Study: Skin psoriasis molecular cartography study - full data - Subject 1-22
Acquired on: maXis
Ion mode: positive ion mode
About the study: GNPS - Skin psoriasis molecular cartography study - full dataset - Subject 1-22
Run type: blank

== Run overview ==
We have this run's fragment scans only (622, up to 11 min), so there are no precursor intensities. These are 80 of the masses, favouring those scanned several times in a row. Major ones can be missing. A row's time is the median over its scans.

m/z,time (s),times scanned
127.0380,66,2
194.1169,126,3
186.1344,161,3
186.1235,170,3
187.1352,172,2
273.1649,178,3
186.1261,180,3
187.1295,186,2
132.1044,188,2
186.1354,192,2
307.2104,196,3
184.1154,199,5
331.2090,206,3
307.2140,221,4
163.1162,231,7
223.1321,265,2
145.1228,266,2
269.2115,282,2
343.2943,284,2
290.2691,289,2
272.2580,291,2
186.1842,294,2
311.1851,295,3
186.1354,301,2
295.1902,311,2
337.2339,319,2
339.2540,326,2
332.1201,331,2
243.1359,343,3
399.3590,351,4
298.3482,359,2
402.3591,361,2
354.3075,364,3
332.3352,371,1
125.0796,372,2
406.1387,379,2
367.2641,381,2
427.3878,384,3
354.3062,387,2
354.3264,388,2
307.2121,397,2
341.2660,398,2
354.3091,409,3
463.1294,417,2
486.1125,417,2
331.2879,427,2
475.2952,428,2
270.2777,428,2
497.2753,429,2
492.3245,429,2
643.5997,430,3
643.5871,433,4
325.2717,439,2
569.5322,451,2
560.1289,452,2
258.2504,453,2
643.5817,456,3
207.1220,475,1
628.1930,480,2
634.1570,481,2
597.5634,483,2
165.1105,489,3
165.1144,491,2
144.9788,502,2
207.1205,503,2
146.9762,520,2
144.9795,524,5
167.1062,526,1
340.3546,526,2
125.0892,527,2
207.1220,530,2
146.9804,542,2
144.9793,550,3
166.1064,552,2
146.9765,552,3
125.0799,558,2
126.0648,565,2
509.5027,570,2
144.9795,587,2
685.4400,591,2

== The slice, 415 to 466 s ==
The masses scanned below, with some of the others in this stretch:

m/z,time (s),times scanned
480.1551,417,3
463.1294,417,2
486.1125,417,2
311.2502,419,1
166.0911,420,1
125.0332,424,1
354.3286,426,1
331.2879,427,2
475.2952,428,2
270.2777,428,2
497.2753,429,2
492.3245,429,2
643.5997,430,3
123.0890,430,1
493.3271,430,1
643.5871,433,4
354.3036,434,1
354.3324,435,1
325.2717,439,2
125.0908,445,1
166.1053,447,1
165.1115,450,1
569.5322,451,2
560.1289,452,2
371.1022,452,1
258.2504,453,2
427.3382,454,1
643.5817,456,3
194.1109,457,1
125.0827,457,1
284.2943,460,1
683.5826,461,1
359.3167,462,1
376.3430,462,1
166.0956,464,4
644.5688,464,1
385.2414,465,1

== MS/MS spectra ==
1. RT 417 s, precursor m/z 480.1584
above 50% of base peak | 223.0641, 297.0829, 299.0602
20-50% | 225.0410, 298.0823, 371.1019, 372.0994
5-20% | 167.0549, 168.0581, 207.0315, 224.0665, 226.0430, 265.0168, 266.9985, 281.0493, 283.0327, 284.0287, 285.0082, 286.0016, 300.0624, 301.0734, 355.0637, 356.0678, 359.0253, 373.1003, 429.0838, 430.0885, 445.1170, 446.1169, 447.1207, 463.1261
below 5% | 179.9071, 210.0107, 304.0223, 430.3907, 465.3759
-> Likely siloxane background ion.

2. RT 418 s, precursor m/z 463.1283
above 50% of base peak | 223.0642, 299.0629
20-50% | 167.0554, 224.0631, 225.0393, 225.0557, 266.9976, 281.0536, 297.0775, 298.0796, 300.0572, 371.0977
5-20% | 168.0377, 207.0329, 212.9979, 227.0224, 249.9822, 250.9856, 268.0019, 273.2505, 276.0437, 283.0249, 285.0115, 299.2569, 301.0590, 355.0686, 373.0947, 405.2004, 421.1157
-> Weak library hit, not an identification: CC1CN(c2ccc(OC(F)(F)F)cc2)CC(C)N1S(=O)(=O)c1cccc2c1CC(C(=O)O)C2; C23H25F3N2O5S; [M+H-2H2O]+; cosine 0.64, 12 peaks.

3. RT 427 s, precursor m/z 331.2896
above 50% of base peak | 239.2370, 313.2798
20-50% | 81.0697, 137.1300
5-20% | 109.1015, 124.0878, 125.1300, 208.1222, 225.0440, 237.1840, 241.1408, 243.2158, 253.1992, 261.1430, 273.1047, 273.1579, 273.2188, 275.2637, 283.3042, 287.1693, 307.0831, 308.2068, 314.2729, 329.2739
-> Losses from the precursor: H2O to 313.2798. Small ions: 109.1015 C8H13+, 81.0697 C6H9+.

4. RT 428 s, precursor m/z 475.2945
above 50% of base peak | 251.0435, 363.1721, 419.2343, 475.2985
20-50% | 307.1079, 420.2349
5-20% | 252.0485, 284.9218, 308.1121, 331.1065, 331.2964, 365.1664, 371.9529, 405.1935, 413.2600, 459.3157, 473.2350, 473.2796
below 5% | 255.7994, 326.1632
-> [M+H]+ of C28H43O4P; best candidate, uncertain: bis(2,4-ditert-butylphenyl) hydrogen phosphate, CC(C)(C)c1ccc(OP(=O)(O)Oc2ccc(C(C)(C)C)cc2C(C)(C)C)c(C(C)(C)C)c1. Likely class: Organic phosphoric acids and derivatives. A better scan would help confirm this.
Peak assignments: m/z 307.1079 C16H20O4P+ | m/z 363.1721 C20H28O4P+ | m/z 419.2343 C24H36O4P+ | m/z 475.2985 precursor
Possible structures for C28H43O4P [M+H]+ (probability): bis(2,4-ditert-butylphenyl) hydrogen phosphate, CC(C)(C)c1ccc(OP(=O)(O)Oc2ccc(C(C)(C)C)cc2C(C)(C)C)c(C(C)(C)C)c1 54% | not listed 46%

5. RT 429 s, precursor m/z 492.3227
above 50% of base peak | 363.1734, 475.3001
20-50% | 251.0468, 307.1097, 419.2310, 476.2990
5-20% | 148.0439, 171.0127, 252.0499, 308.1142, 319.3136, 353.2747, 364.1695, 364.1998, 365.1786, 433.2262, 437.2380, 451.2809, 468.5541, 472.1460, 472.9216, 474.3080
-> Appears at about the same time as scan 4, and the two masses fit one molecule, C28H43O4P, as [M+H]+ there and [M+NH4]+ here. [M+NH4]+ of C28H43O4P; a weak lead is bis(2,4-ditert-butylphenyl) hydrogen phosphate, CC(C)(C)c1ccc(OP(=O)(O)Oc2ccc(C(C)(C)C)cc2C(C)(C)C)c(C(C)(C)C)c1 or something close to it.
Peak assignments: m/z 251.0468 C12H12O4P+ | m/z 307.1097 C16H20O4P+ | m/z 363.1734 C20H28O4P+ | m/z 364.1695 C19H27NO4P+ | m/z 419.2310 C24H36O4P+ | m/z 451.2809 C25H42NO4P+• | m/z 475.3001 C28H44O4P+
Possible structures for C28H43O4P [M+NH4]+ (probability): bis(2,4-ditert-butylphenyl) hydrogen phosphate, CC(C)(C)c1ccc(OP(=O)(O)Oc2ccc(C(C)(C)C)cc2C(C)(C)C)c(C(C)(C)C)c1 36% | bis(2,6-ditert-butylphenyl) hydrogen phosphate, CC(C)(C)c1cccc(C(C)(C)C)c1OP(=O)(O)Oc1c(C(C)(C)C)cccc1C(C)(C)C 4% | bis(3,5-ditert-butylphenyl) hydrogen phosphate, CC(C)(C)c1cc(OP(=O)(O)Oc2cc(C(C)(C)C)cc(C(C)(C)C)c2)cc(C(C)(C)C)c1 3% | not listed 57%

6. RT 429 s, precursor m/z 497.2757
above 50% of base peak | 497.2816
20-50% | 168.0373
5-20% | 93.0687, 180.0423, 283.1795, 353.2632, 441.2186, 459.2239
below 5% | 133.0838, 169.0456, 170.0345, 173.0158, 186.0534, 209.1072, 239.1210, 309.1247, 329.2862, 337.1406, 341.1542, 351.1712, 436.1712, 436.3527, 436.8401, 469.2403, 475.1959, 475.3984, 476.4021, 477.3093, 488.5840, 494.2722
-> Appears at about the same time as scan 4, and together they fit one molecule, C28H43O4P, as [M+H]+ there and [M+Na]+ here. So this ion is probably C28H43NaO4P+.

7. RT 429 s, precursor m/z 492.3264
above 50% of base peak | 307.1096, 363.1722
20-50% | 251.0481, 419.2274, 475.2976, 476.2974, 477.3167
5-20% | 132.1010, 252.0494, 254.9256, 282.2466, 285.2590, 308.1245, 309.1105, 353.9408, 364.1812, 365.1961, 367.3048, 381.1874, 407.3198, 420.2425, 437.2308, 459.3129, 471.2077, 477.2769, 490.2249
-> Comes out with scan 4, and the two masses fit one molecule, C28H43O4P, as [M+H]+ there and [M+NH4]+ here. From this scan alone: Losses from the precursor: NH3 to 475.2976. Formula candidates: C27H46N3O3S+ 0.28.

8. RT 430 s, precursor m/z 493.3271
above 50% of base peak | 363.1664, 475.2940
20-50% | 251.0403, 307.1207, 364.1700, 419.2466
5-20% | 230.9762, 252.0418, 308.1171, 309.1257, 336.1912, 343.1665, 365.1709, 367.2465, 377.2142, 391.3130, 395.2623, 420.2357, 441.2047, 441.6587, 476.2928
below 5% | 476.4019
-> Composition C28H47NO4P+; not identified further. What was isolated is the M+1 isotope of that ion.

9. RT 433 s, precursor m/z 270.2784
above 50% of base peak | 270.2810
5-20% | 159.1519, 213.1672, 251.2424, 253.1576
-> Ion formula probably C17H36NO+.

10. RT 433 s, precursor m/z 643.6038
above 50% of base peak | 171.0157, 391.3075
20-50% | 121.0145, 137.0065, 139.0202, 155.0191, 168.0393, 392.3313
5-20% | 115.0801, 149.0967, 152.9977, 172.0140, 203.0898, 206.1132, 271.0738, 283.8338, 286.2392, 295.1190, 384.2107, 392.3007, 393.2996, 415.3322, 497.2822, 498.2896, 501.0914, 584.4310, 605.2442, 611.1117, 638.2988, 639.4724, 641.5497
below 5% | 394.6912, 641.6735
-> Small ions: 168.0393 C6H6N3O3+, 149.0967 C10H13O+.

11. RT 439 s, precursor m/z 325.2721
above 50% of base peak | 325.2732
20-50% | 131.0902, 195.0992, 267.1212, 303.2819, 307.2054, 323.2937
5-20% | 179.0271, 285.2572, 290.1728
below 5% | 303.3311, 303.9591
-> Ion formula probably C20H37O3+. A better scan would help confirm this. Some main peaks are unassigned, so the spectrum may be mixed.

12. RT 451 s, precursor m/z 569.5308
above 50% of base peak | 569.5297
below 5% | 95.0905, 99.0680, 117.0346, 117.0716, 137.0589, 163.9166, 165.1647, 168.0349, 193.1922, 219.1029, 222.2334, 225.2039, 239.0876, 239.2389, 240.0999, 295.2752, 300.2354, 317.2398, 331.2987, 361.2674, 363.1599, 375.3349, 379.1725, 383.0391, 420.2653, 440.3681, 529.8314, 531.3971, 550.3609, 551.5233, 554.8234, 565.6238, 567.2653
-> Losses from the precursor: H2O to 551.5233. Small ions: 165.1647 C12H21+.

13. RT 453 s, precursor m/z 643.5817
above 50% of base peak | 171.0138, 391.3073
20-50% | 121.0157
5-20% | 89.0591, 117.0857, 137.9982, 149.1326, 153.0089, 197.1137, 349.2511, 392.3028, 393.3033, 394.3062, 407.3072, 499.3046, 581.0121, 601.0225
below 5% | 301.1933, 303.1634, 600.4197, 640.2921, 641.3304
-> Small ions: 149.1326 C11H17+, 89.0591 C4H9O2+.

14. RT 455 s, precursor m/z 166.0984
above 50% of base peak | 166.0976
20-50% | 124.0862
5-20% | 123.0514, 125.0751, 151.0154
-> Ion formula probably C8H12N3O+. A better scan would help confirm this.

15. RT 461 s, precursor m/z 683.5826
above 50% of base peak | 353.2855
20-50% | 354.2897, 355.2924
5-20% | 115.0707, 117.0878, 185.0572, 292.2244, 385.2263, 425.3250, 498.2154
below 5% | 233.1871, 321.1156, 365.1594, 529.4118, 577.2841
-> Ion formula probably C36H79N2O9+. This ion alone may not settle the call.
Peak assignments: m/z 233.1871 C11H25N2O3+ | m/z 353.2855 C25H37O+ | m/z 425.3250 C20H45N2O7+

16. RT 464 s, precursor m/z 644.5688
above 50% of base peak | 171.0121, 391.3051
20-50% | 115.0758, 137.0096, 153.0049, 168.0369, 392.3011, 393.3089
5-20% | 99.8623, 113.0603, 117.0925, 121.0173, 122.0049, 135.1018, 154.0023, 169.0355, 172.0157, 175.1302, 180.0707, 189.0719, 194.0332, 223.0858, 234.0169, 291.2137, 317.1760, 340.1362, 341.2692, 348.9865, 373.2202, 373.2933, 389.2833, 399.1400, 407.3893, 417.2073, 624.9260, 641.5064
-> Small ions: 135.1018 C6H15O3+, 115.0758 C6H11O2+, 113.0603 C6H9O2+.

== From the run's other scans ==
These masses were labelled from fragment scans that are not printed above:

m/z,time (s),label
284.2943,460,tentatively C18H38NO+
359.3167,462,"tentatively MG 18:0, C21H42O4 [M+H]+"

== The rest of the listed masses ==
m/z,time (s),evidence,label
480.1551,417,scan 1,probably a siloxane background ion
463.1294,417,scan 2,not assigned
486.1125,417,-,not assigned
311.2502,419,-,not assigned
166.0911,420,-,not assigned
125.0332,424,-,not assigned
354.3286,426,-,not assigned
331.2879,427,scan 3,not assigned
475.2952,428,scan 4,"tentatively bis(2,4-ditert-butylphenyl) hydrogen phosphate, C28H43O4P [M+H]+, usually a lab contaminant"
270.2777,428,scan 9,tentatively C17H36NO+
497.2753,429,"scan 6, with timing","probably [M+Na]+ of the molecule that gives 475.2952 (C28H43O4P), usually a lab contaminant"
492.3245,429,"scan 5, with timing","probably [M+NH4]+ of the molecule that gives 475.2952 (C28H43O4P), usually a lab contaminant"
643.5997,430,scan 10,not assigned
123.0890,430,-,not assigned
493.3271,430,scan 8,perhaps an isotope peak of C28H47NO4P+
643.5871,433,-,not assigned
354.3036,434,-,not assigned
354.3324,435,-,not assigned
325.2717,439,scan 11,tentatively C20H37O3+ (the spectrum may be mixed)
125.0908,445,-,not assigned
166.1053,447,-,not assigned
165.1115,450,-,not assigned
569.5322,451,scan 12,not assigned
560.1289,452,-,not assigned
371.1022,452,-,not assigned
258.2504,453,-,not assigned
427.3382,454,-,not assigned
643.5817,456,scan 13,not assigned
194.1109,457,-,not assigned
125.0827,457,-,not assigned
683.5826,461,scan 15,tentatively C36H79N2O9+
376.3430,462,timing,probably [M+NH4]+ of the molecule that gives 359.3167 (tentatively MG 18:0)
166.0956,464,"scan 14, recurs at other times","tentatively C8H12N3O+ (perhaps background, or a peak's tail)"
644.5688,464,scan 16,not assigned
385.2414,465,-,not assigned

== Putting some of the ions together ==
- At 428 s, 3 masses probably come from one molecule, tentatively bis(2,4-ditert-butylphenyl) hydrogen phosphate (C28H43O4P), usually a lab contaminant: 475.2952 [M+H]+, 497.2753 [M+Na]+ and 492.3245 [M+NH4]+.
- At 462 s, 2 masses probably come from one molecule, tentatively MG 18:0 (C21H42O4): 359.3167 [M+H]+ and 376.3430 [M+NH4]+.